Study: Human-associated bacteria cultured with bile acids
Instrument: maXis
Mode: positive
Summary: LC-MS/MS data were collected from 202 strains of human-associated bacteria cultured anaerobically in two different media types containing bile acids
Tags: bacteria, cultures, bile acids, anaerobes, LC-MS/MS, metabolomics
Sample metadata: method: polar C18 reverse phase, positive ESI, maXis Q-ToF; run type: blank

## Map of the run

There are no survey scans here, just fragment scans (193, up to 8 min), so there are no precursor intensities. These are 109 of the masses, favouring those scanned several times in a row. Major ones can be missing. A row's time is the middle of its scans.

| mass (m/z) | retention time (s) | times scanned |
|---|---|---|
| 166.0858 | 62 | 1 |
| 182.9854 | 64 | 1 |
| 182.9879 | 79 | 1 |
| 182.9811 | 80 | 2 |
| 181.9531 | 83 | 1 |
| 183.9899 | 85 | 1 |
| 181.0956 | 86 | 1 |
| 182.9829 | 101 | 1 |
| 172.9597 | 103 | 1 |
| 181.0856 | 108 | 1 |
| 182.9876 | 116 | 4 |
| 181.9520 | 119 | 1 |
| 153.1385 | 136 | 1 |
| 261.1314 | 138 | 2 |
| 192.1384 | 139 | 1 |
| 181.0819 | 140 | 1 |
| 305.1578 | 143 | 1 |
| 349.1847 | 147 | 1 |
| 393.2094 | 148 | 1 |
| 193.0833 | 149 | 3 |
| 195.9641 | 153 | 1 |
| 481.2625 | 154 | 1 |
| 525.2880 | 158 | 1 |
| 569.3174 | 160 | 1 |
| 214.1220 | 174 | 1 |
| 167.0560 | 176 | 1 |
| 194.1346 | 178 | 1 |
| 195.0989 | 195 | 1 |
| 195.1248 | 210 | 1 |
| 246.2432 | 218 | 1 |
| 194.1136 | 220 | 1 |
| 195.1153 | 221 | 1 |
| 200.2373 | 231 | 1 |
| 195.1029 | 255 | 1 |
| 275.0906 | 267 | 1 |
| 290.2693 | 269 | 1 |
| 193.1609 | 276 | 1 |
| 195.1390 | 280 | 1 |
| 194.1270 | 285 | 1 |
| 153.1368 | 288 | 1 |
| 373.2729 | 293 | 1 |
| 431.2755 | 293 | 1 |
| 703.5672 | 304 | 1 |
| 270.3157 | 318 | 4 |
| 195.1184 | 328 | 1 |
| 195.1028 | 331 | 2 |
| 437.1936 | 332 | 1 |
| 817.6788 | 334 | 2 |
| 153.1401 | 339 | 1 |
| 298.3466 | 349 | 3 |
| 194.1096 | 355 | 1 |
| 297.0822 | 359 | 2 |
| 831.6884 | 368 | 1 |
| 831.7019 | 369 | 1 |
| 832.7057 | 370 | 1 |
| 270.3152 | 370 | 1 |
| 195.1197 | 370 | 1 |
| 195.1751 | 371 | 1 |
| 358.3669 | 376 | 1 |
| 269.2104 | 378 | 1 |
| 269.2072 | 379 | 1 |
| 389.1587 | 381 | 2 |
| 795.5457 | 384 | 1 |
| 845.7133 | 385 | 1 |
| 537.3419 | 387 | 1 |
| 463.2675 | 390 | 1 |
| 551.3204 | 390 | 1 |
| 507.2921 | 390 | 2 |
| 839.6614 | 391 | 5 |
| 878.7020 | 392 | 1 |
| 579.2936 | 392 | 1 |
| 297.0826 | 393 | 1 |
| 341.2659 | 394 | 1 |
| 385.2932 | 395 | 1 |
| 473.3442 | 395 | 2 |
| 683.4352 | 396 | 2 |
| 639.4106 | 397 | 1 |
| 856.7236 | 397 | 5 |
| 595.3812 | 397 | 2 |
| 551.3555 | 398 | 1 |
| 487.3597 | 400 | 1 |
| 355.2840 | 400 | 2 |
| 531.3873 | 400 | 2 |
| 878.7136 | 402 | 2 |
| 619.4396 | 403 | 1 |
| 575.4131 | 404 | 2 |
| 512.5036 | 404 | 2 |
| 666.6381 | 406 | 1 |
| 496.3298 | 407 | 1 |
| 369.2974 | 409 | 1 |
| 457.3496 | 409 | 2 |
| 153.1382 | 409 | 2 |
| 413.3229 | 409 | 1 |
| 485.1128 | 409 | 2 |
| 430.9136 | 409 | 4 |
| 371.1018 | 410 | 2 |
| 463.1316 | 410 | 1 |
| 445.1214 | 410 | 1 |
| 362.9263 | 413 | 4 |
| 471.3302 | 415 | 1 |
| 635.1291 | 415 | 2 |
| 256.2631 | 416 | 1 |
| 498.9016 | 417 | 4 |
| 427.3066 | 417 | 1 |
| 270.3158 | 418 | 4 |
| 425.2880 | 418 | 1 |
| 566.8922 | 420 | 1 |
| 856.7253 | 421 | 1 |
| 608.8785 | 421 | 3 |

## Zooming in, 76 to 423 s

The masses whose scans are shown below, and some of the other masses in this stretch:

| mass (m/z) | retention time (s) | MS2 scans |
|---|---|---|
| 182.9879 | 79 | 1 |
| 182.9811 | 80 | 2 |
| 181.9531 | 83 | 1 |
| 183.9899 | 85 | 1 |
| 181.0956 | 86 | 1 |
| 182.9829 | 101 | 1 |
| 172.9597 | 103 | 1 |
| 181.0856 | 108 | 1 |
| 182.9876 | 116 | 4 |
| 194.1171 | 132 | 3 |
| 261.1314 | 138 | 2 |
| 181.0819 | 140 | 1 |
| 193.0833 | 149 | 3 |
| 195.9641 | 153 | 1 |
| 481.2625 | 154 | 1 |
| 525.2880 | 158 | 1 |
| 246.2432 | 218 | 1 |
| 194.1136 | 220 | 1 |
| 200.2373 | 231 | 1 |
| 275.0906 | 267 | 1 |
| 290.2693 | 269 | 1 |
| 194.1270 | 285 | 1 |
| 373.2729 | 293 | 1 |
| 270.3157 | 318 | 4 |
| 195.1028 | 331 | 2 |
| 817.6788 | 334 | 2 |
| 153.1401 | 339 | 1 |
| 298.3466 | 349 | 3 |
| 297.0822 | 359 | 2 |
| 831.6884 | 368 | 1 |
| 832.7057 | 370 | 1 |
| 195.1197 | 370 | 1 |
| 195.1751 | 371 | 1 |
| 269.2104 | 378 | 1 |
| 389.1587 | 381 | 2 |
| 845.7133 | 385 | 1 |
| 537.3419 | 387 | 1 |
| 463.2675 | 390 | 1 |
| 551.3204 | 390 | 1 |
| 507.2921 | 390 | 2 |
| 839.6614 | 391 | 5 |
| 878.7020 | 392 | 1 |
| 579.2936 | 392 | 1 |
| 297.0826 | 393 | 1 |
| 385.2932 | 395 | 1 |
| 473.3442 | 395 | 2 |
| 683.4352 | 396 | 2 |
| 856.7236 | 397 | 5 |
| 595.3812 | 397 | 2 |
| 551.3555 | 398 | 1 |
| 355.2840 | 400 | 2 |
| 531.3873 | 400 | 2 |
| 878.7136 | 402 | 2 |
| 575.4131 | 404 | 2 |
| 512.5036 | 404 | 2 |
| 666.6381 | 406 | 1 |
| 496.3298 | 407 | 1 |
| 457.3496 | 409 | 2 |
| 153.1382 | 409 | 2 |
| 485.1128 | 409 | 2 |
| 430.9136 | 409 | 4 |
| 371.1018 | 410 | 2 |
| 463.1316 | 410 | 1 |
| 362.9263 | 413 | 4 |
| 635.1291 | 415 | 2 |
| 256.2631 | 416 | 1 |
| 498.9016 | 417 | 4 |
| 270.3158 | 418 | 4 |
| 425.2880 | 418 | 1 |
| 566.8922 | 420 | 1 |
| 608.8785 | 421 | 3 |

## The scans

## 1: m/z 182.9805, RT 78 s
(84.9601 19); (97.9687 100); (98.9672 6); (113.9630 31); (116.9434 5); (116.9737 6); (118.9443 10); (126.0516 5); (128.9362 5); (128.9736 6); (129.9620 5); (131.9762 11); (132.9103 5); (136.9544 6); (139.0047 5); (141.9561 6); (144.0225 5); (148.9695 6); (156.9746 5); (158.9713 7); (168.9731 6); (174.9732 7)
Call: Likely inorganic or metal-containing ion. Confidence 0.80.

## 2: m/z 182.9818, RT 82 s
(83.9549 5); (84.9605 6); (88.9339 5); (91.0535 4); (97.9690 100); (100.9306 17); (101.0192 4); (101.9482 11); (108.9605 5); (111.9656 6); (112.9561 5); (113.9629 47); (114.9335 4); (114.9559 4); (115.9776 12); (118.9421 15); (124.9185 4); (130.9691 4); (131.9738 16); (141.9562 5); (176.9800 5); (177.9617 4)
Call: Likely inorganic or metal-containing ion. This scan alone may not settle the call. Confidence 0.72.

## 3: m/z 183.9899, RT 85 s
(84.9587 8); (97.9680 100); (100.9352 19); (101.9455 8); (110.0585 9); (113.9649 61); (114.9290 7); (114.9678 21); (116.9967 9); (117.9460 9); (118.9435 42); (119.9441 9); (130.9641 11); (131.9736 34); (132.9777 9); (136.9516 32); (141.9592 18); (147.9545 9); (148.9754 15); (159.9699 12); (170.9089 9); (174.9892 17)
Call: Likely inorganic or metal-containing ion. Confidence 0.65.

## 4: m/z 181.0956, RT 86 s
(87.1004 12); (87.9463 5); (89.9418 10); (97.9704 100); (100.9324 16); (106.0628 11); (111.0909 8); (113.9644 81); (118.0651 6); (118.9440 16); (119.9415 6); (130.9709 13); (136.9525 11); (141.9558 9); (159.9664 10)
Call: Mass differences fit C2H5NO2 to 106.0628. Small ions: 118.0651 C8H8N+, 111.0909 C6H11N2+.

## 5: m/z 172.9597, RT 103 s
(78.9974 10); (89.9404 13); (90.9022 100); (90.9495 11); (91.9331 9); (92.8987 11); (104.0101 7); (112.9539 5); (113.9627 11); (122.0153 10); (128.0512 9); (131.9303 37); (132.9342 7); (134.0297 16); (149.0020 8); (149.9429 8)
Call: Likely inorganic or metal-containing ion. Confidence 0.80.

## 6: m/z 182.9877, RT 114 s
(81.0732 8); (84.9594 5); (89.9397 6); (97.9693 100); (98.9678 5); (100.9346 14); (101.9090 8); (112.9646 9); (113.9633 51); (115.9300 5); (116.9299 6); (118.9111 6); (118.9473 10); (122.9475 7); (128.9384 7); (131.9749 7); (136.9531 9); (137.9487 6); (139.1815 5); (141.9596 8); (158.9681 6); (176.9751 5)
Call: Likely inorganic or metal-containing ion. Confidence 0.80.

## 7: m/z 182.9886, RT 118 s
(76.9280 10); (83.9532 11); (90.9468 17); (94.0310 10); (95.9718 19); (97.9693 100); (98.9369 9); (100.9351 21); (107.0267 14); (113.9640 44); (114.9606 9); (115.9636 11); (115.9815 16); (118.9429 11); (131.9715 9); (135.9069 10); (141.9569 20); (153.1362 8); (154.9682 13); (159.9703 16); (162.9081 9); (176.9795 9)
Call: Likely inorganic or metal-containing ion. Confidence 0.65.

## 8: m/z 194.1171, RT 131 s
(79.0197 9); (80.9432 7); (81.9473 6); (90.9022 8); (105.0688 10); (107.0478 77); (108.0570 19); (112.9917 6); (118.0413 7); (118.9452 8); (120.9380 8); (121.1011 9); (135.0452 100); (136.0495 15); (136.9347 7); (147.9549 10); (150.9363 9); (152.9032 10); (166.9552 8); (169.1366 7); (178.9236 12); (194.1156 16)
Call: The ion is C11H16NO2+. This scan alone may not settle the call.

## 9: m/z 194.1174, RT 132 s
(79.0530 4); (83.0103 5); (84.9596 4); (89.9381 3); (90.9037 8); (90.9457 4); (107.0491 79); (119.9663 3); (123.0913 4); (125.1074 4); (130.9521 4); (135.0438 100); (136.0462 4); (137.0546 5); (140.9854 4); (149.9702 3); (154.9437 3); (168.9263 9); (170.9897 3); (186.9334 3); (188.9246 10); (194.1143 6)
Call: The ion is C11H16NO2+. This scan alone may not settle the call. Confidence 0.98.
Assigned peaks:
  107.0491 C7H7O+
  135.0438 C8H7O2+
Possible structures (probability):
  (4-carboxyphenyl)methyl-trimethylazanium, C[N+](C)(C)Cc1ccc(C(=O)O)cc1 as [M]+ (0.13)
  2-phenyl-2-(trimethylazaniumyl)acetate, C[N+](C)(C)C(C(=O)[O-])c1ccccc1 as [M+H]+ (0.03)
  C[N+](C)(C)CC(=O)c1ccc(O)cc1 as [M]+ (in silico) (0.03)
  not listed (0.81)

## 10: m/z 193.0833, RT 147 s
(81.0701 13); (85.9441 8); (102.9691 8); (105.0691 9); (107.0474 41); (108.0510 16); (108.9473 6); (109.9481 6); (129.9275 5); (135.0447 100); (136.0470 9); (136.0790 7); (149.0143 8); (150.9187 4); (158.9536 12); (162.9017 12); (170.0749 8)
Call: Best ion formula, uncertain: C9H14NaO3+. This scan alone may not settle the call.

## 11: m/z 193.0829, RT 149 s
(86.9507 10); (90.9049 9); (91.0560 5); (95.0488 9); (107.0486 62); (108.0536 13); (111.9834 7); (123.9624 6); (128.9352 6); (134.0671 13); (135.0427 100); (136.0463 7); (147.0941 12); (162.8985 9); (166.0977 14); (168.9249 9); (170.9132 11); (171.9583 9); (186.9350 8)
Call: Best ion formula, uncertain: C9H14NaO3+. This scan alone may not settle the call.

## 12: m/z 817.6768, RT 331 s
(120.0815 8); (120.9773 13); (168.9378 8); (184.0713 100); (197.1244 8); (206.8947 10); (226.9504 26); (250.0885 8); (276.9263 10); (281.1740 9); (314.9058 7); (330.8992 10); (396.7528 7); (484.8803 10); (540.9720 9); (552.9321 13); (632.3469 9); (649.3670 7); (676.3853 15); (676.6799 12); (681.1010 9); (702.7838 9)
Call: Best ion formula, uncertain: C46H94N2O7P+.

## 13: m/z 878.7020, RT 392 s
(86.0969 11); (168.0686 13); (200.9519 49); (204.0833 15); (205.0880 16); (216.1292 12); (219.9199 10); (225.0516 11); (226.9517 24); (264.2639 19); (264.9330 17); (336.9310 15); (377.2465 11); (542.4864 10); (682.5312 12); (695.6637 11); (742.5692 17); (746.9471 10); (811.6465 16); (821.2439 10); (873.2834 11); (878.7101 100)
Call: Best ion formula, uncertain: C50H97NNaO9+. Another ion of the same compound would help confirm this.

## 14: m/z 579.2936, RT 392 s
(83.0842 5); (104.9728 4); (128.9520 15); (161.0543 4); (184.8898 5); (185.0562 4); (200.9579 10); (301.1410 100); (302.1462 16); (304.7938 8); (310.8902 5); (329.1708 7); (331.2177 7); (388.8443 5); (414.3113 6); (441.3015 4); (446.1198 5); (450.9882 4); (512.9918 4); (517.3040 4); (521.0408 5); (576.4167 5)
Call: Best ion formula, uncertain: C32H44NaO8+. Confidence 0.81.
Assigned peaks:
  301.1410 C16H22NaO4+
  329.1708 C18H26NaO4+

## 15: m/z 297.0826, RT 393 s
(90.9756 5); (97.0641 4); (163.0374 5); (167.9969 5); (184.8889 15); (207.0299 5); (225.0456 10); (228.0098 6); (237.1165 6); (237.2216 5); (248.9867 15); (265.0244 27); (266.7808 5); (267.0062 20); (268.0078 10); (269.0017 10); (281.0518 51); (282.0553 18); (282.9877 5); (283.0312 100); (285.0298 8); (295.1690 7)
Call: Likely siloxane background ion. This scan alone may not settle the call. Confidence 0.93.

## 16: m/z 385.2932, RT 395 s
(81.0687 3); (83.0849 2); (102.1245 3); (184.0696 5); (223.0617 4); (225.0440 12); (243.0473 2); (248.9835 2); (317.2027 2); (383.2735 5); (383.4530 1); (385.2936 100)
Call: Likely siloxane background ion. This scan alone may not settle the call. Confidence 0.93.

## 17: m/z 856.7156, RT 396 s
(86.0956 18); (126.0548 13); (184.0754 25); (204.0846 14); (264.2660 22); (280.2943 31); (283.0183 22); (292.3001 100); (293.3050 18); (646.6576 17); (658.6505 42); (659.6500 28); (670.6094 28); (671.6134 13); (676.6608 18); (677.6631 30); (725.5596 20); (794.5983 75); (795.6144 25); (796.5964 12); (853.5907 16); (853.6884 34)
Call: A weak lead: PC O-42:2, C50H98NO7P, [M+H]+.

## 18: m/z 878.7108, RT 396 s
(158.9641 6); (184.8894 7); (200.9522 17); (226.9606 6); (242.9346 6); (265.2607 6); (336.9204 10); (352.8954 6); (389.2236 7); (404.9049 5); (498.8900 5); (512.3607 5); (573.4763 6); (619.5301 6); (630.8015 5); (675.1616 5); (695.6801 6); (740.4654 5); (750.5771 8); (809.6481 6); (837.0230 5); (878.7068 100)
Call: Best ion formula, uncertain: C51H97N3O6P+. Another ion of the same compound would help confirm this.

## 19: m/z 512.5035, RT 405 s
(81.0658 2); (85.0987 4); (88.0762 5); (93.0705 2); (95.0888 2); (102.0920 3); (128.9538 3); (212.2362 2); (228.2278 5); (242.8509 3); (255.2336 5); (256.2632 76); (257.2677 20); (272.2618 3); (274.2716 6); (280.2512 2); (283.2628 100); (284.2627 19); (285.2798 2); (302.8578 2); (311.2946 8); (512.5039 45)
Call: The ion is C32H66NO3+. This scan alone may not settle the call. Confidence 0.96.
Assigned peaks:
  88.0762 C4H10NO+
  256.2632 C16H34NO+
  283.2628 C18H35O2+
  311.2946 C20H39O2+
  512.5039 C32H66NO3+ precursor

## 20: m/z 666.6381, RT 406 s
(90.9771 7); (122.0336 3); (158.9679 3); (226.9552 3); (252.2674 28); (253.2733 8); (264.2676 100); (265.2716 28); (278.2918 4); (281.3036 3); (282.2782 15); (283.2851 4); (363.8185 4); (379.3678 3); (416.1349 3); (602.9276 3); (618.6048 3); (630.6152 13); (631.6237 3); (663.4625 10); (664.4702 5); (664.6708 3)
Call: Ion C42H84NO4+, likely [M+H]+ of C42H83NO4; structure open. This scan alone may not settle the call. Confidence 0.78.
Assigned peaks:
  252.2674 C17H34N+
  264.2676 C18H34N+
  282.2782 C18H36NO+
  630.6152 C42H80NO2+

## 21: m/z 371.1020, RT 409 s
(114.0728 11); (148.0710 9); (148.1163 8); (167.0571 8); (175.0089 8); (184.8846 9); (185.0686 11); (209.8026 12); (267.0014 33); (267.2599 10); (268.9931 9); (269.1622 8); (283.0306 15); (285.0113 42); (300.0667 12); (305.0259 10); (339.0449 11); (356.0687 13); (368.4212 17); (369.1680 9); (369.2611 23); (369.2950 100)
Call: Likely siloxane background ion. This scan alone may not settle the call. Confidence 0.93.

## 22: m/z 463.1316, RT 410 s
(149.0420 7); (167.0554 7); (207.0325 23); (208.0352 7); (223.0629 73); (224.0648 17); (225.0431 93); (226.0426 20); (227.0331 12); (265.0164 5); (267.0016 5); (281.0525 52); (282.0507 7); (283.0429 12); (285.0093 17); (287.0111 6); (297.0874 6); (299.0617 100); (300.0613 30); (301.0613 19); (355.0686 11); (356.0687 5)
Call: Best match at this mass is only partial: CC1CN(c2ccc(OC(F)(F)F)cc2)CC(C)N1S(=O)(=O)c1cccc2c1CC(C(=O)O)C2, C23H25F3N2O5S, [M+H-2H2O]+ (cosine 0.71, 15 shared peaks).

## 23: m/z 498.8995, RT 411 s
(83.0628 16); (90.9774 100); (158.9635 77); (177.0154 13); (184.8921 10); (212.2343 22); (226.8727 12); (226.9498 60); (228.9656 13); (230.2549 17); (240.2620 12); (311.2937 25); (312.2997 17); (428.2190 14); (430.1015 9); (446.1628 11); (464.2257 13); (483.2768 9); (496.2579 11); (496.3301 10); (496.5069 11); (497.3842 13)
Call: Likely salt cluster ion. This scan alone may not settle the call. Confidence 0.76.

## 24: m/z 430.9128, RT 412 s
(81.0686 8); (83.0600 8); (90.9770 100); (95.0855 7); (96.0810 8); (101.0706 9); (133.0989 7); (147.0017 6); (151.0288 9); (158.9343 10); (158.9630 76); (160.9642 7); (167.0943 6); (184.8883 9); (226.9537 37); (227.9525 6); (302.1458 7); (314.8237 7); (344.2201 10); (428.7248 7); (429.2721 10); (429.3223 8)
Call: Likely salt cluster ion. Confidence 0.80.

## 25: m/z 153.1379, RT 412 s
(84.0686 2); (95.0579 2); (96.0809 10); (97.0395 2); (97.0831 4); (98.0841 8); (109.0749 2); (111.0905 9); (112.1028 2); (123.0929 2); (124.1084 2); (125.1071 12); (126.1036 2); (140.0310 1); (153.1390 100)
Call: The ion is C9H17N2+. This scan alone may not settle the call. Confidence 0.94.
Assigned peaks:
  96.0809 C6H10N+
  125.1071 C7H13N2+
  153.1390 C9H17N2+ precursor

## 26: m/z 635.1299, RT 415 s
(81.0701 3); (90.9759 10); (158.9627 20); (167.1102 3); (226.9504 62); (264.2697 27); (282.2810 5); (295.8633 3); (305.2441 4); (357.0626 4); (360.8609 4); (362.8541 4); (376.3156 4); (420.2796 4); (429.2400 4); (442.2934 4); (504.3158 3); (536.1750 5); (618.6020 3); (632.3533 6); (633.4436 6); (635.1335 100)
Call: Likely inorganic or metal-containing ion. This scan alone may not settle the call. Confidence 0.78.

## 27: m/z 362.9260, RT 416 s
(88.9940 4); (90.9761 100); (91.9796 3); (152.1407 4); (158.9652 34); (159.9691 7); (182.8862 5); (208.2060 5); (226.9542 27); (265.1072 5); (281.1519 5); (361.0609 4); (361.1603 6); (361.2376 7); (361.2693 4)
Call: Likely salt cluster ion. Confidence 0.80.

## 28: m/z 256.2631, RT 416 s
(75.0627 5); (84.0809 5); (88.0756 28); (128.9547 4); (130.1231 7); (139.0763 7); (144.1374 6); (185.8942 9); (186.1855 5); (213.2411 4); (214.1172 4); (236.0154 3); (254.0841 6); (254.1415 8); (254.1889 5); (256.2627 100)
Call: Ion C16H34NO+, likely [M+H]+ of C16H33NO; structure open.

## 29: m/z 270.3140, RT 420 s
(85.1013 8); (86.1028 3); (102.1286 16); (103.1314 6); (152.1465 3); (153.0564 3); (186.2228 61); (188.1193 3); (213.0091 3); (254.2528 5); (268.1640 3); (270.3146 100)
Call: The ion is C18H40N+. This scan alone may not settle the call.

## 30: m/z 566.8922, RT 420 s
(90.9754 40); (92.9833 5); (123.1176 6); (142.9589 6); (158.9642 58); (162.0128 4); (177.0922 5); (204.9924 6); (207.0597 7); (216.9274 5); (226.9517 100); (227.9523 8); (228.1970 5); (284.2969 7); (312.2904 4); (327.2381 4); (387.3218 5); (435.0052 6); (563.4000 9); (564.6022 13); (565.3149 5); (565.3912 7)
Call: Likely salt cluster ion. This scan alone may not settle the call. Confidence 0.77.

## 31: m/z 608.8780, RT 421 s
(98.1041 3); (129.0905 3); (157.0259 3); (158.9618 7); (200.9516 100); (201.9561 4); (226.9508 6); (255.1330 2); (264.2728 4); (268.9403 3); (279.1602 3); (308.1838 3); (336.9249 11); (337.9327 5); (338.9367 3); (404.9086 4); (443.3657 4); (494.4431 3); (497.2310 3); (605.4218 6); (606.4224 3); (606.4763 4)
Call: Likely inorganic or metal-containing ion. Confidence 0.80.

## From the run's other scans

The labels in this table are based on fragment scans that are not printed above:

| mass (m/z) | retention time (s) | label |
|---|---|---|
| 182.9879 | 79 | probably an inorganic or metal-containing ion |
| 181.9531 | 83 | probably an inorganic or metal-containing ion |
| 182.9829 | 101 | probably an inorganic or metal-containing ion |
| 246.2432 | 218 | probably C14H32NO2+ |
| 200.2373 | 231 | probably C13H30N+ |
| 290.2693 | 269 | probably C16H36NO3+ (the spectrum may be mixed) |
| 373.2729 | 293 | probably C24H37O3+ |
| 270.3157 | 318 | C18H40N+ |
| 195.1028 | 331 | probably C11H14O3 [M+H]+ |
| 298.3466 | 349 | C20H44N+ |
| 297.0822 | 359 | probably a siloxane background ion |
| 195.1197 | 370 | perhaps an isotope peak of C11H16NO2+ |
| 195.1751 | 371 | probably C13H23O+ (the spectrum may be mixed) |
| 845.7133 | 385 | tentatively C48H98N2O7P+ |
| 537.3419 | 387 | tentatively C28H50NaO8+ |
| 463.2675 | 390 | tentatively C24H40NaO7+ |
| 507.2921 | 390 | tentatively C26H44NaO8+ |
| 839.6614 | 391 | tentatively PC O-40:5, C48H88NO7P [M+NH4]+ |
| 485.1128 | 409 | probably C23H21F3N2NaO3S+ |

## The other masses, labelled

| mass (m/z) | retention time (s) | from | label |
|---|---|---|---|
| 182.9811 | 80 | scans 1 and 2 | probably an inorganic or metal-containing ion |
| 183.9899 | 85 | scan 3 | probably an inorganic or metal-containing ion |
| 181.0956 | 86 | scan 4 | no label |
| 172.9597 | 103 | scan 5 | probably an inorganic or metal-containing ion |
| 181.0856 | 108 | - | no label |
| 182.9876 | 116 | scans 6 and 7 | probably an inorganic or metal-containing ion |
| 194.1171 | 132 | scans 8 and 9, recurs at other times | probably C11H16NO2+ (perhaps background, or a peak's tail) |
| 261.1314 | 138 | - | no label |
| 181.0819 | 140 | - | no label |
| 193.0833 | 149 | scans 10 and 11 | tentatively C9H14NaO3+ |
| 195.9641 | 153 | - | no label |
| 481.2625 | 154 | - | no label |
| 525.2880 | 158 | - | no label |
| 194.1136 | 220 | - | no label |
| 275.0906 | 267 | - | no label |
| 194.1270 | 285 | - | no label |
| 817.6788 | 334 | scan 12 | tentatively C46H94N2O7P+ |
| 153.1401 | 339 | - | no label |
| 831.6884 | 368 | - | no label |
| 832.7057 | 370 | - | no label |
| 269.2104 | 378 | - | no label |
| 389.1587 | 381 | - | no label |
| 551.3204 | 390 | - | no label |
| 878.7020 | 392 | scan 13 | tentatively C50H97NNaO9+ |
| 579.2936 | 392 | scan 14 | tentatively C32H44NaO8+ |
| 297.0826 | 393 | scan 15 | probably a siloxane background ion |
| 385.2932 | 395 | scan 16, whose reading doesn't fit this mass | no label |
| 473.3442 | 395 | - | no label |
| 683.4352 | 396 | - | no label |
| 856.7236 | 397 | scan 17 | tentatively PC O-42:2, C50H98NO7P [M+H]+ |
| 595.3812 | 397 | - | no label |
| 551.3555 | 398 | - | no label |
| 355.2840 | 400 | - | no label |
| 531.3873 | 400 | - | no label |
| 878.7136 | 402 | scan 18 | tentatively C51H97N3O6P+ |
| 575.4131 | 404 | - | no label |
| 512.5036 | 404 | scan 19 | probably C32H66NO3+ |
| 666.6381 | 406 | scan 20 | probably C42H83NO4 [M+H]+ |
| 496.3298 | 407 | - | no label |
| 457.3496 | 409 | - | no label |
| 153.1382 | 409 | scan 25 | probably C9H17N2+ |
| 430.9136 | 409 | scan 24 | probably a salt cluster ion |
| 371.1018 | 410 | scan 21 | probably a siloxane background ion |
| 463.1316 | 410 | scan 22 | no label |
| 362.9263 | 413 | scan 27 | probably a salt cluster ion |
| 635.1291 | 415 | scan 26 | probably an inorganic or metal-containing ion |
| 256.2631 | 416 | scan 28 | probably C16H33NO [M+H]+ |
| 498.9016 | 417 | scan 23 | probably a salt cluster ion |
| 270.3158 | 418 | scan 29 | probably C18H40N+ |
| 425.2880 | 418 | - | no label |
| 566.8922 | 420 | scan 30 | probably a salt cluster ion |
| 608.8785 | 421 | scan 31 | probably an inorganic or metal-containing ion |